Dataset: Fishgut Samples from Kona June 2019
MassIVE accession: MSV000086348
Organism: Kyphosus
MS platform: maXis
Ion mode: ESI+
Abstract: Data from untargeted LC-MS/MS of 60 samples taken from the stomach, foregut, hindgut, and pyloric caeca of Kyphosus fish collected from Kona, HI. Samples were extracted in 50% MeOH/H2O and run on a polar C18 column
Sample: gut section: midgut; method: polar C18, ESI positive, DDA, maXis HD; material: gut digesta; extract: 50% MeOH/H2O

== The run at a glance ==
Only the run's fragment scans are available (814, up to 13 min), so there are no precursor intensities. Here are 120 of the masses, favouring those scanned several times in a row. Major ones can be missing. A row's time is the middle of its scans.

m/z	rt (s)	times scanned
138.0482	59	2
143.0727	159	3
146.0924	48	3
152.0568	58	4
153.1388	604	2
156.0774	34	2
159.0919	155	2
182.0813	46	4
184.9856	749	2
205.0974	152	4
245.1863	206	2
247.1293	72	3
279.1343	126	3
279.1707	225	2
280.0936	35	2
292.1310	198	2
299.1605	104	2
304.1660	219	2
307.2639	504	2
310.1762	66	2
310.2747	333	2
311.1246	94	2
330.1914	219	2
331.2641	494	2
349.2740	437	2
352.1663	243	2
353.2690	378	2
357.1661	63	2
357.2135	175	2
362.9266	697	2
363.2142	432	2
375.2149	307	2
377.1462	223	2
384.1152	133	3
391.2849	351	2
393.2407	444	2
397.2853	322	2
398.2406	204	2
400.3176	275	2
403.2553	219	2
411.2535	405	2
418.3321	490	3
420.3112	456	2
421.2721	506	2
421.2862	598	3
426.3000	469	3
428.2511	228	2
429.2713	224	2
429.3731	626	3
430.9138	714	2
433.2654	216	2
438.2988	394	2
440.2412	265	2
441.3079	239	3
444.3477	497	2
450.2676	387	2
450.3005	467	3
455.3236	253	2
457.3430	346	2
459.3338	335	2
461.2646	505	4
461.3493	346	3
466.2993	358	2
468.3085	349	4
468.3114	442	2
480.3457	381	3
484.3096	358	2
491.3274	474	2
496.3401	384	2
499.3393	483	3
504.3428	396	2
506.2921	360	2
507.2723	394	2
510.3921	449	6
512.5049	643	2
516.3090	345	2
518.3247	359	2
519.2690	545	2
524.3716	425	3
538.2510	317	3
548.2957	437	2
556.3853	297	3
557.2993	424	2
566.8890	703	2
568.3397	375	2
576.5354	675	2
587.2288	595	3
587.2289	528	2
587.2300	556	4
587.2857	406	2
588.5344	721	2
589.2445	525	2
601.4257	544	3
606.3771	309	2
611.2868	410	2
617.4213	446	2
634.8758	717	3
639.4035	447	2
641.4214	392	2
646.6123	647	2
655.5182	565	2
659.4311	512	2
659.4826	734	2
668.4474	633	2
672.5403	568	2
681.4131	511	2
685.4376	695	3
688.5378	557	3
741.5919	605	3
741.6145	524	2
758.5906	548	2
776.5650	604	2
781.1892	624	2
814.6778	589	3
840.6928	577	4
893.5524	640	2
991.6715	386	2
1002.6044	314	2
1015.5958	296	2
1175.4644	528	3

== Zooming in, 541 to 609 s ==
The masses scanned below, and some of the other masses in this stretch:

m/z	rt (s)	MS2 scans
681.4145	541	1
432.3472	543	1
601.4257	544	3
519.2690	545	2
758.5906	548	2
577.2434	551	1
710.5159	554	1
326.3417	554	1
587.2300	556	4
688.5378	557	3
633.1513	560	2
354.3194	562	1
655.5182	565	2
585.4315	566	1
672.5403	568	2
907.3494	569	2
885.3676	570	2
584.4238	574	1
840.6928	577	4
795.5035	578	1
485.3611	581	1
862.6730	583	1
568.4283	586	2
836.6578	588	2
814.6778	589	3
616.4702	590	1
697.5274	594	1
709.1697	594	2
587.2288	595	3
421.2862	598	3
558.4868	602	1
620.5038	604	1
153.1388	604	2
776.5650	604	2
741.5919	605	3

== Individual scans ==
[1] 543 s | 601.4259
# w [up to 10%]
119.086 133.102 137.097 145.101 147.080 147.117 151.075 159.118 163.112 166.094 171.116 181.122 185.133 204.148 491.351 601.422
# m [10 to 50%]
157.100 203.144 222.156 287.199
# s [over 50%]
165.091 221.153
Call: The ion is C40H57O4+. Confidence 1.00. Likely class: Prenol lipids.
Peak assignments:
  119.086 C9H11+
  133.102 C10H13+
  137.097 C9H13O+
  145.101 C11H13+
  147.080 C10H11O+
  147.117 C11H15+
  151.075 C9H11O2+
  157.100 C12H13+
  159.118 C12H15+
  163.112 C11H15O+
  165.091 C10H13O2+
  181.122 C11H17O2+
  185.133 C14H17+
  203.144 C14H19O+
  221.153 C14H21O2+
  491.351 C33H47O3+
  601.422 C40H57O4+ precursor

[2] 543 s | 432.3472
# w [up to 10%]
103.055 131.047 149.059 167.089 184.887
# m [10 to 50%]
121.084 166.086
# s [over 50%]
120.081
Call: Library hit: CCCCCCCCCCCCCCCCCC(=O)NC(Cc1ccccc1)C(=O)O; C27H45NO3; [M+H]+. The spectrum does not place double bonds or branches.
Peak assignments:
  103.055 C8H7+
  120.081 C8H10N+
  149.059 C9H9O2+
  166.086 C9H12NO2+

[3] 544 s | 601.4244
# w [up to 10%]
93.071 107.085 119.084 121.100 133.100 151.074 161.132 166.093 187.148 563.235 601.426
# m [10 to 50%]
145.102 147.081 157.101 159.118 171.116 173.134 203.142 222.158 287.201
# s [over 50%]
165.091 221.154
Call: The ion is C40H57O4+. Confidence 1.00. Likely class: Prenol lipids.
Peak assignments:
  93.071 C7H9+
  107.085 C8H11+
  121.100 C9H13+
  145.102 C11H13+
  147.081 C10H11O+
  157.101 C12H13+
  161.132 C12H17+
  165.091 C10H13O2+
  171.116 C13H15+
  187.148 C14H19+
  221.154 C14H21O2+
  287.201 C19H27O2+
  601.426 C40H57O4+ precursor

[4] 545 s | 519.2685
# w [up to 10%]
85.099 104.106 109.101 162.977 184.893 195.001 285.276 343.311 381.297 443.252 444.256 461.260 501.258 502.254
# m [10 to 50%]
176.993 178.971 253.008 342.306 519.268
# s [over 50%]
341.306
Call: C23H45NaO9P+; most likely C23H45O9P as [M+Na]+. No structure assigned. Confidence 0.91. Likely class: Glycerophospholipids.
Structure candidates for C23H45O9P [M+Na]+, most likely first:
  CCCCCCCCCCCCCCCCCC(=O)OCC(O)COP(=O)(O)OCC(=O)O (in silico) 0.19
  other 0.81
Peak assignments:
  176.993 C3H7NaO5P+
  178.971 C2H5NaO6P+
  253.008 C5H11NaO8P+
  341.306 C21H41O3+
  443.252 C21H41NaO6P+
  501.258 C23H43NaO8P+
  519.268 C23H45NaO9P+ precursor

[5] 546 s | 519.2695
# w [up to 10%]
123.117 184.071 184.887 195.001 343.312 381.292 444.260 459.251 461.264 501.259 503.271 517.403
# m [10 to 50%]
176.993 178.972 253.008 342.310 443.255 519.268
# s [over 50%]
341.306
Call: C23H45NaO9P+; most likely C23H45O9P as [M+Na]+. No structure assigned. Confidence 0.91. Likely class: Glycerophospholipids.
Structure candidates for C23H45O9P [M+Na]+, most likely first:
  CCCCCCCCCCCCCCCCCC(=O)OCC(O)COP(=O)(O)OCC(=O)O (in silico) 0.19
  other 0.81
Peak assignments:
  176.993 C3H7NaO5P+
  178.972 C2H5NaO6P+
  253.008 C5H11NaO8P+
  341.306 C21H41O3+
  443.255 C23H40O6P+
  461.264 C21H43NaO7P+
  501.259 C23H43NaO8P+
  519.268 C23H45NaO9P+ precursor

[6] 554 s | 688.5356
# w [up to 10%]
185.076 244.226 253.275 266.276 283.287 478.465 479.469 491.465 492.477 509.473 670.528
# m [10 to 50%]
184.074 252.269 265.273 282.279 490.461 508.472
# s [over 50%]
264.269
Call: Level 3: related to HexCer 30:1;O2, with +C2H4O (+44.0262 Da). Ion C38H74NO9+, neutral C38H73NO9. Treat the relationship as a lead only.
Peak assignments:
  252.269 C17H34N+
  264.269 C18H34N+
  282.279 C18H36NO+
  490.461 C32H60NO2+
  492.477 C32H62NO2+
  508.472 C32H62NO3+
  670.528 C38H72NO8+

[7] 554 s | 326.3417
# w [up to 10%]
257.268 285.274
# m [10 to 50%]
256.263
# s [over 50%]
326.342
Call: C21H44NO+; most likely C21H43NO as [M+H]+. No structure assigned. Confidence 0.99. Likely class: Fatty Acyls.
Structure candidates for C21H43NO [M+H]+, most likely first:
  amylamine-C16:0, CCCCCCCCCCCCCCCC(=O)NCCCCC 0.16
  N-(3-methylbutyl)hexadecanamide, CCCCCCCCCCCCCCCC(=O)NCCC(C)C 0.10
  CCCCCCCCCCCCCCCC(=O)NCC(C)CC (in silico) 0.06
  other 0.68
Peak assignments:
  256.263 C16H34NO+
  326.342 C21H44NO+ precursor

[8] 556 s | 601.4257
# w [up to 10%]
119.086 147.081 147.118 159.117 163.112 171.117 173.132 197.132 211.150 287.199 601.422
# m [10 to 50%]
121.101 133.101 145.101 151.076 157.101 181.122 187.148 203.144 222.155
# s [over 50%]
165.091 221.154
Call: Best ion formula, uncertain: C40H57O4+. Confidence 0.79.
Peak assignments:
  119.086 C9H11+
  121.101 C9H13+
  133.101 C10H13+
  145.101 C11H13+
  147.081 C10H11O+
  147.118 C11H15+
  151.076 C9H11O2+
  157.101 C12H13+
  159.117 C12H15+
  163.112 C11H15O+
  165.091 C10H13O2+
  171.117 C13H15+
  173.132 C13H17+
  181.122 C11H17O2+
  187.148 C14H19+
  197.132 C15H17+
  203.144 C14H19O+
  221.154 C14H21O2+
  601.422 C40H57O4+ precursor

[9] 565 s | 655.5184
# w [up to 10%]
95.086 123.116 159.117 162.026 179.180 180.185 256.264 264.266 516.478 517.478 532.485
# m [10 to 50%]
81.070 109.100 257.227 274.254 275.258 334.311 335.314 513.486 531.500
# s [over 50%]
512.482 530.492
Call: Low-mass fragments fit 159.117 C12H15+, 81.070 C6H9+.

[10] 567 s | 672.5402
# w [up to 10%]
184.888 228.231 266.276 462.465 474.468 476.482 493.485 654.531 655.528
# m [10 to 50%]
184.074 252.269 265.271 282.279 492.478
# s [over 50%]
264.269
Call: Level 3: HexCer 18:1;O2/14:0 | C38H73NO8 | [M+H]+. Double-bond positions are not determined.
Peak assignments:
  252.269 C17H34N+
  264.269 C18H34N+
  282.279 C18H36NO+
  474.468 C32H60NO+
  492.478 C32H62NO2+
  654.531 C38H72NO7+

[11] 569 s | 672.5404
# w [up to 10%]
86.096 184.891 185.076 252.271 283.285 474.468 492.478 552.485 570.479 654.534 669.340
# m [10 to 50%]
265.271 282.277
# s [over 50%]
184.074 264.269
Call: hexosylceramide; HexCer 18:1;O2/14:0; C38H73NO8; [M+H]+. Double-bond positions are not determined.
Peak assignments:
  264.269 C18H34N+
  474.468 C32H60NO+
  492.478 C32H62NO2+

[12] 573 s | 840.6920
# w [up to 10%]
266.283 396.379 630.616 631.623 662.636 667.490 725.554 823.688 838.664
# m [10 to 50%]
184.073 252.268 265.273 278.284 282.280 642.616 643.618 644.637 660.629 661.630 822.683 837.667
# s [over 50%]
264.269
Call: C49H94NO9+; most likely C49H93NO9 as [M+H]+. No structure assigned. Confidence 0.98.
Peak assignments:
  252.268 C17H34N+
  264.269 C18H34N+
  278.284 C19H36N+
  643.618 C47H79+
  660.629 C43H82NO3+
  725.554 C42H77O9+
  822.683 C49H92NO8+

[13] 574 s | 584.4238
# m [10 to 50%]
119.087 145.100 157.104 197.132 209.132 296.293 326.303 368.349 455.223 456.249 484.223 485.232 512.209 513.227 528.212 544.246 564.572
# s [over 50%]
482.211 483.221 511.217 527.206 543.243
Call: Not annotated.

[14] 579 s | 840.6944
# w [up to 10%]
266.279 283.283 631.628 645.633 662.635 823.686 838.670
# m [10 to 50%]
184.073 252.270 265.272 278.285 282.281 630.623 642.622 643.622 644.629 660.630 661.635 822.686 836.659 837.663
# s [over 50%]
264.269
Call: C49H94NO9+; most likely C49H93NO9 as [M+H]+. No structure assigned. Confidence 0.98. Likely class: Sphingolipids.
Peak assignments:
  252.270 C17H34N+
  264.269 C18H34N+
  278.285 C19H36N+
  643.622 C40H83O5+
  660.630 C43H82NO3+

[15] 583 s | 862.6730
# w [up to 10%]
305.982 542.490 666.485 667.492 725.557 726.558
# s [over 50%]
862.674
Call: Best ion formula, uncertain: C49H93NNaO9+. Another ion of the same compound would help confirm this.

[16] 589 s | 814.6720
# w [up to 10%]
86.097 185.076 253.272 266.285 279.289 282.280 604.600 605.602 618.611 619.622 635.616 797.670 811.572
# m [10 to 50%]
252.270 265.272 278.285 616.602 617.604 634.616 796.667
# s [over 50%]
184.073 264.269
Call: The ion is best explained as C47H93NO7P+.
Peak assignments:
  184.073 C5H15NO4P+
  264.269 C18H34N+
  278.285 C19H36N+
  282.280 C18H36NO+
  616.602 C41H78NO2+
  634.616 C41H80NO3+

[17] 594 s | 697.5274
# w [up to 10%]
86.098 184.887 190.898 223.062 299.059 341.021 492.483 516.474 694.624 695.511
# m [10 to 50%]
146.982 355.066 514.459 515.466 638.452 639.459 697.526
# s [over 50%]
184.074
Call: The ion is C37H75N2NaO6P+. Confidence 0.98.
Peak assignments:
  146.982 C2H5NaO4P+
  514.459 C32H61NNaO2+
  516.474 C32H63NNaO2+
  638.452 C34H66NNaO6P+
  697.526 C37H75N2NaO6P+ precursor

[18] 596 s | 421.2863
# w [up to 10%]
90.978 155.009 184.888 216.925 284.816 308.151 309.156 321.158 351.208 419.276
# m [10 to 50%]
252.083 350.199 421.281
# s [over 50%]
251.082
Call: Formula candidates: C27H37N2O2+ 0.23.

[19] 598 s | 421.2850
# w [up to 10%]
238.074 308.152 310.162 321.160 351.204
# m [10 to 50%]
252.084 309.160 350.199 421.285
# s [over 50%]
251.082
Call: C27H37N2O2+; most likely C27H36N2O2 as [M+H]+. No structure assigned. Confidence 1.00.
Structure candidates for C27H36N2O2 [M+H]+, most likely first:
  1-(2-ethylhexylamino)-4-(pentylamino)anthracene-9,10-dione, CCCCCNc1ccc(NCC(CC)CCCC)c2c1C(=O)c1ccccc1C2=O 0.10
  CCCCCCCCNc1ccc(NCCCCC)c2c1C(=O)c1ccccc1C2=O (in silico) 0.09
  CCCCC(CC)CNc1ccc(NCCC(C)C)c2c1C(=O)c1ccccc1C2=O 0.09
  other 0.72
Peak assignments:
  251.082 C15H11N2O2+
  309.160 C19H21N2O2+
  321.160 C20H21N2O2+
  350.199 C22H26N2O2+•
  421.285 C27H37N2O2+ precursor

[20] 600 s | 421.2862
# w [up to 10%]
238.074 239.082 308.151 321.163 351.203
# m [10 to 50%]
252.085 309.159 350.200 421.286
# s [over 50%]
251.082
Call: C27H37N2O2+; most likely C27H36N2O2 as [M+H]+. No structure assigned. Confidence 0.99. Likely class: Anthracenes.
Structure candidates for C27H36N2O2 [M+H]+, most likely first:
  1-(2-ethylhexylamino)-4-(pentylamino)anthracene-9,10-dione, CCCCCNc1ccc(NCC(CC)CCCC)c2c1C(=O)c1ccccc1C2=O 0.10
  CCCCCCCCNc1ccc(NCCCCC)c2c1C(=O)c1ccccc1C2=O (in silico) 0.09
  CCCCC(CC)CNc1ccc(NCCC(C)C)c2c1C(=O)c1ccccc1C2=O 0.09
  other 0.72
Peak assignments:
  251.082 C15H11N2O2+
  309.159 C19H21N2O2+
  350.200 C22H26N2O2+•
  421.286 C27H37N2O2+ precursor

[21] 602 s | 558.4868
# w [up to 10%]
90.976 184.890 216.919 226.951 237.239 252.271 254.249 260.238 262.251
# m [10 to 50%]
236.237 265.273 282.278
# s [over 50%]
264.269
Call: Tentatively the lipid Cer 36:5;O2 (C36H63NO3, [M+H]+). Confidence 0.51.
Peak assignments:
  236.237 C16H30N+
  260.238 C18H30N+
  264.269 C18H34N+

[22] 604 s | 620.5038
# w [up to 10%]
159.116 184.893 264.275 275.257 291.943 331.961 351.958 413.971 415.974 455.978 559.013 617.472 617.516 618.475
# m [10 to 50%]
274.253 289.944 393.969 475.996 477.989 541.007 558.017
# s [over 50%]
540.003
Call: Likely inorganic or metal-containing ion. Confidence 0.80.

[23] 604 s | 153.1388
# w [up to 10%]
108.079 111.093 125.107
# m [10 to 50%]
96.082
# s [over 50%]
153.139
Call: The ion is C9H17N2+. Confidence 0.98. Likely class: Azepanes. This scan alone may not settle the call.
Peak assignments:
  96.082 C6H10N+
  125.107 C7H13N2+
  153.139 C9H17N2+ precursor

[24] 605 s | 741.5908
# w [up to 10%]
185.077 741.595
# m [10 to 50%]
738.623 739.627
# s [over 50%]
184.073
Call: The ion is C42H82N2O6P+. Confidence 0.99. Likely class: Sphingolipids.
Peak assignments:
  184.073 C5H15NO4P+
  741.595 C42H82N2O6P+ precursor

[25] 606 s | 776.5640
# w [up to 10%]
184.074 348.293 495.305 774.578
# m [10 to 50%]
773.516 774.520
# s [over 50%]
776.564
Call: Best ion formula, uncertain: C43H79NNaO9+. This scan alone may not settle the call.

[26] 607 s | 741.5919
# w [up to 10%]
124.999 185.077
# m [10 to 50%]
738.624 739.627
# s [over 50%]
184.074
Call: The ion is C42H82N2O6P+. Confidence 0.99. Likely class: Sphingolipids.
Peak assignments:
  184.074 C5H15NO4P+

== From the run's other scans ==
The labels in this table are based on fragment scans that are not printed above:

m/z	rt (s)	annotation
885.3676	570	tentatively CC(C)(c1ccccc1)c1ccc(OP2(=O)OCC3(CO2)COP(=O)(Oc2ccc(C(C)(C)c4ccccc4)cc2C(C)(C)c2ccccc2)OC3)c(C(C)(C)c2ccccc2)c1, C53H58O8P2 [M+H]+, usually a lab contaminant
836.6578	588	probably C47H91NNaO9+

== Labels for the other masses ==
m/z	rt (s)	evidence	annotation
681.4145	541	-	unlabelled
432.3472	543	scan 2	putatively CCCCCCCCCCCCCCCCCC(=O)NC(Cc1ccccc1)C(=O)O or an isomer, C27H45NO3 [M+H]+
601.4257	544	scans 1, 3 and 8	C40H57O4+
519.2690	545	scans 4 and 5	probably C23H45O9P [M+Na]+
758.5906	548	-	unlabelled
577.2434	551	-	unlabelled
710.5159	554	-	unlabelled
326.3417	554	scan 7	probably C21H43NO [M+H]+
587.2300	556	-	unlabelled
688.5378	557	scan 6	C38H74NO9+
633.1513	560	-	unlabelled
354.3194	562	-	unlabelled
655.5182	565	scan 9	unlabelled
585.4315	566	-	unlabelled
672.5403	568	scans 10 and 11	HexCer 18:1;O2/14:0, C38H73NO8 [M+H]+
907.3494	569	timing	probably [M+Na]+ of the molecule that gives 885.3676 (C53H58O8P2), usually a lab contaminant
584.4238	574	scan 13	unlabelled
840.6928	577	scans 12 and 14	probably C49H93NO9 [M+H]+
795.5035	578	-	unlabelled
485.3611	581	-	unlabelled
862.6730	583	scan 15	tentatively C49H93NNaO9+
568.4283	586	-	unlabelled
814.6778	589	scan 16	C47H93NO7P+
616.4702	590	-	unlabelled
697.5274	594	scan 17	C37H75N2NaO6P+
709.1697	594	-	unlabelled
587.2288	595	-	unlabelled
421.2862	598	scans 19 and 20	probably C27H36N2O2 [M+H]+
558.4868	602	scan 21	tentatively Cer 36:5;O2, C36H63NO3 [M+H]+
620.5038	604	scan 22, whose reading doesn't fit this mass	unlabelled
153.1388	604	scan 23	probably C9H17N2+
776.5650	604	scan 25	tentatively C43H79NNaO9+
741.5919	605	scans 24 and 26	C42H82N2O6P+

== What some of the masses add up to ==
- At 570 s, 2 masses probably come from one molecule, tentatively CC(C)(c1ccccc1)c1ccc(OP2(=O)OCC3(CO2)COP(=O)(Oc2ccc(C(C)(C)c4ccccc4)cc2C(C)(C)c2ccccc2)OC3)c(C(C)(C)c2ccccc2)c1 (C53H58O8P2), usually a lab contaminant: 885.3676 [M+H]+ and 907.3494 [M+Na]+.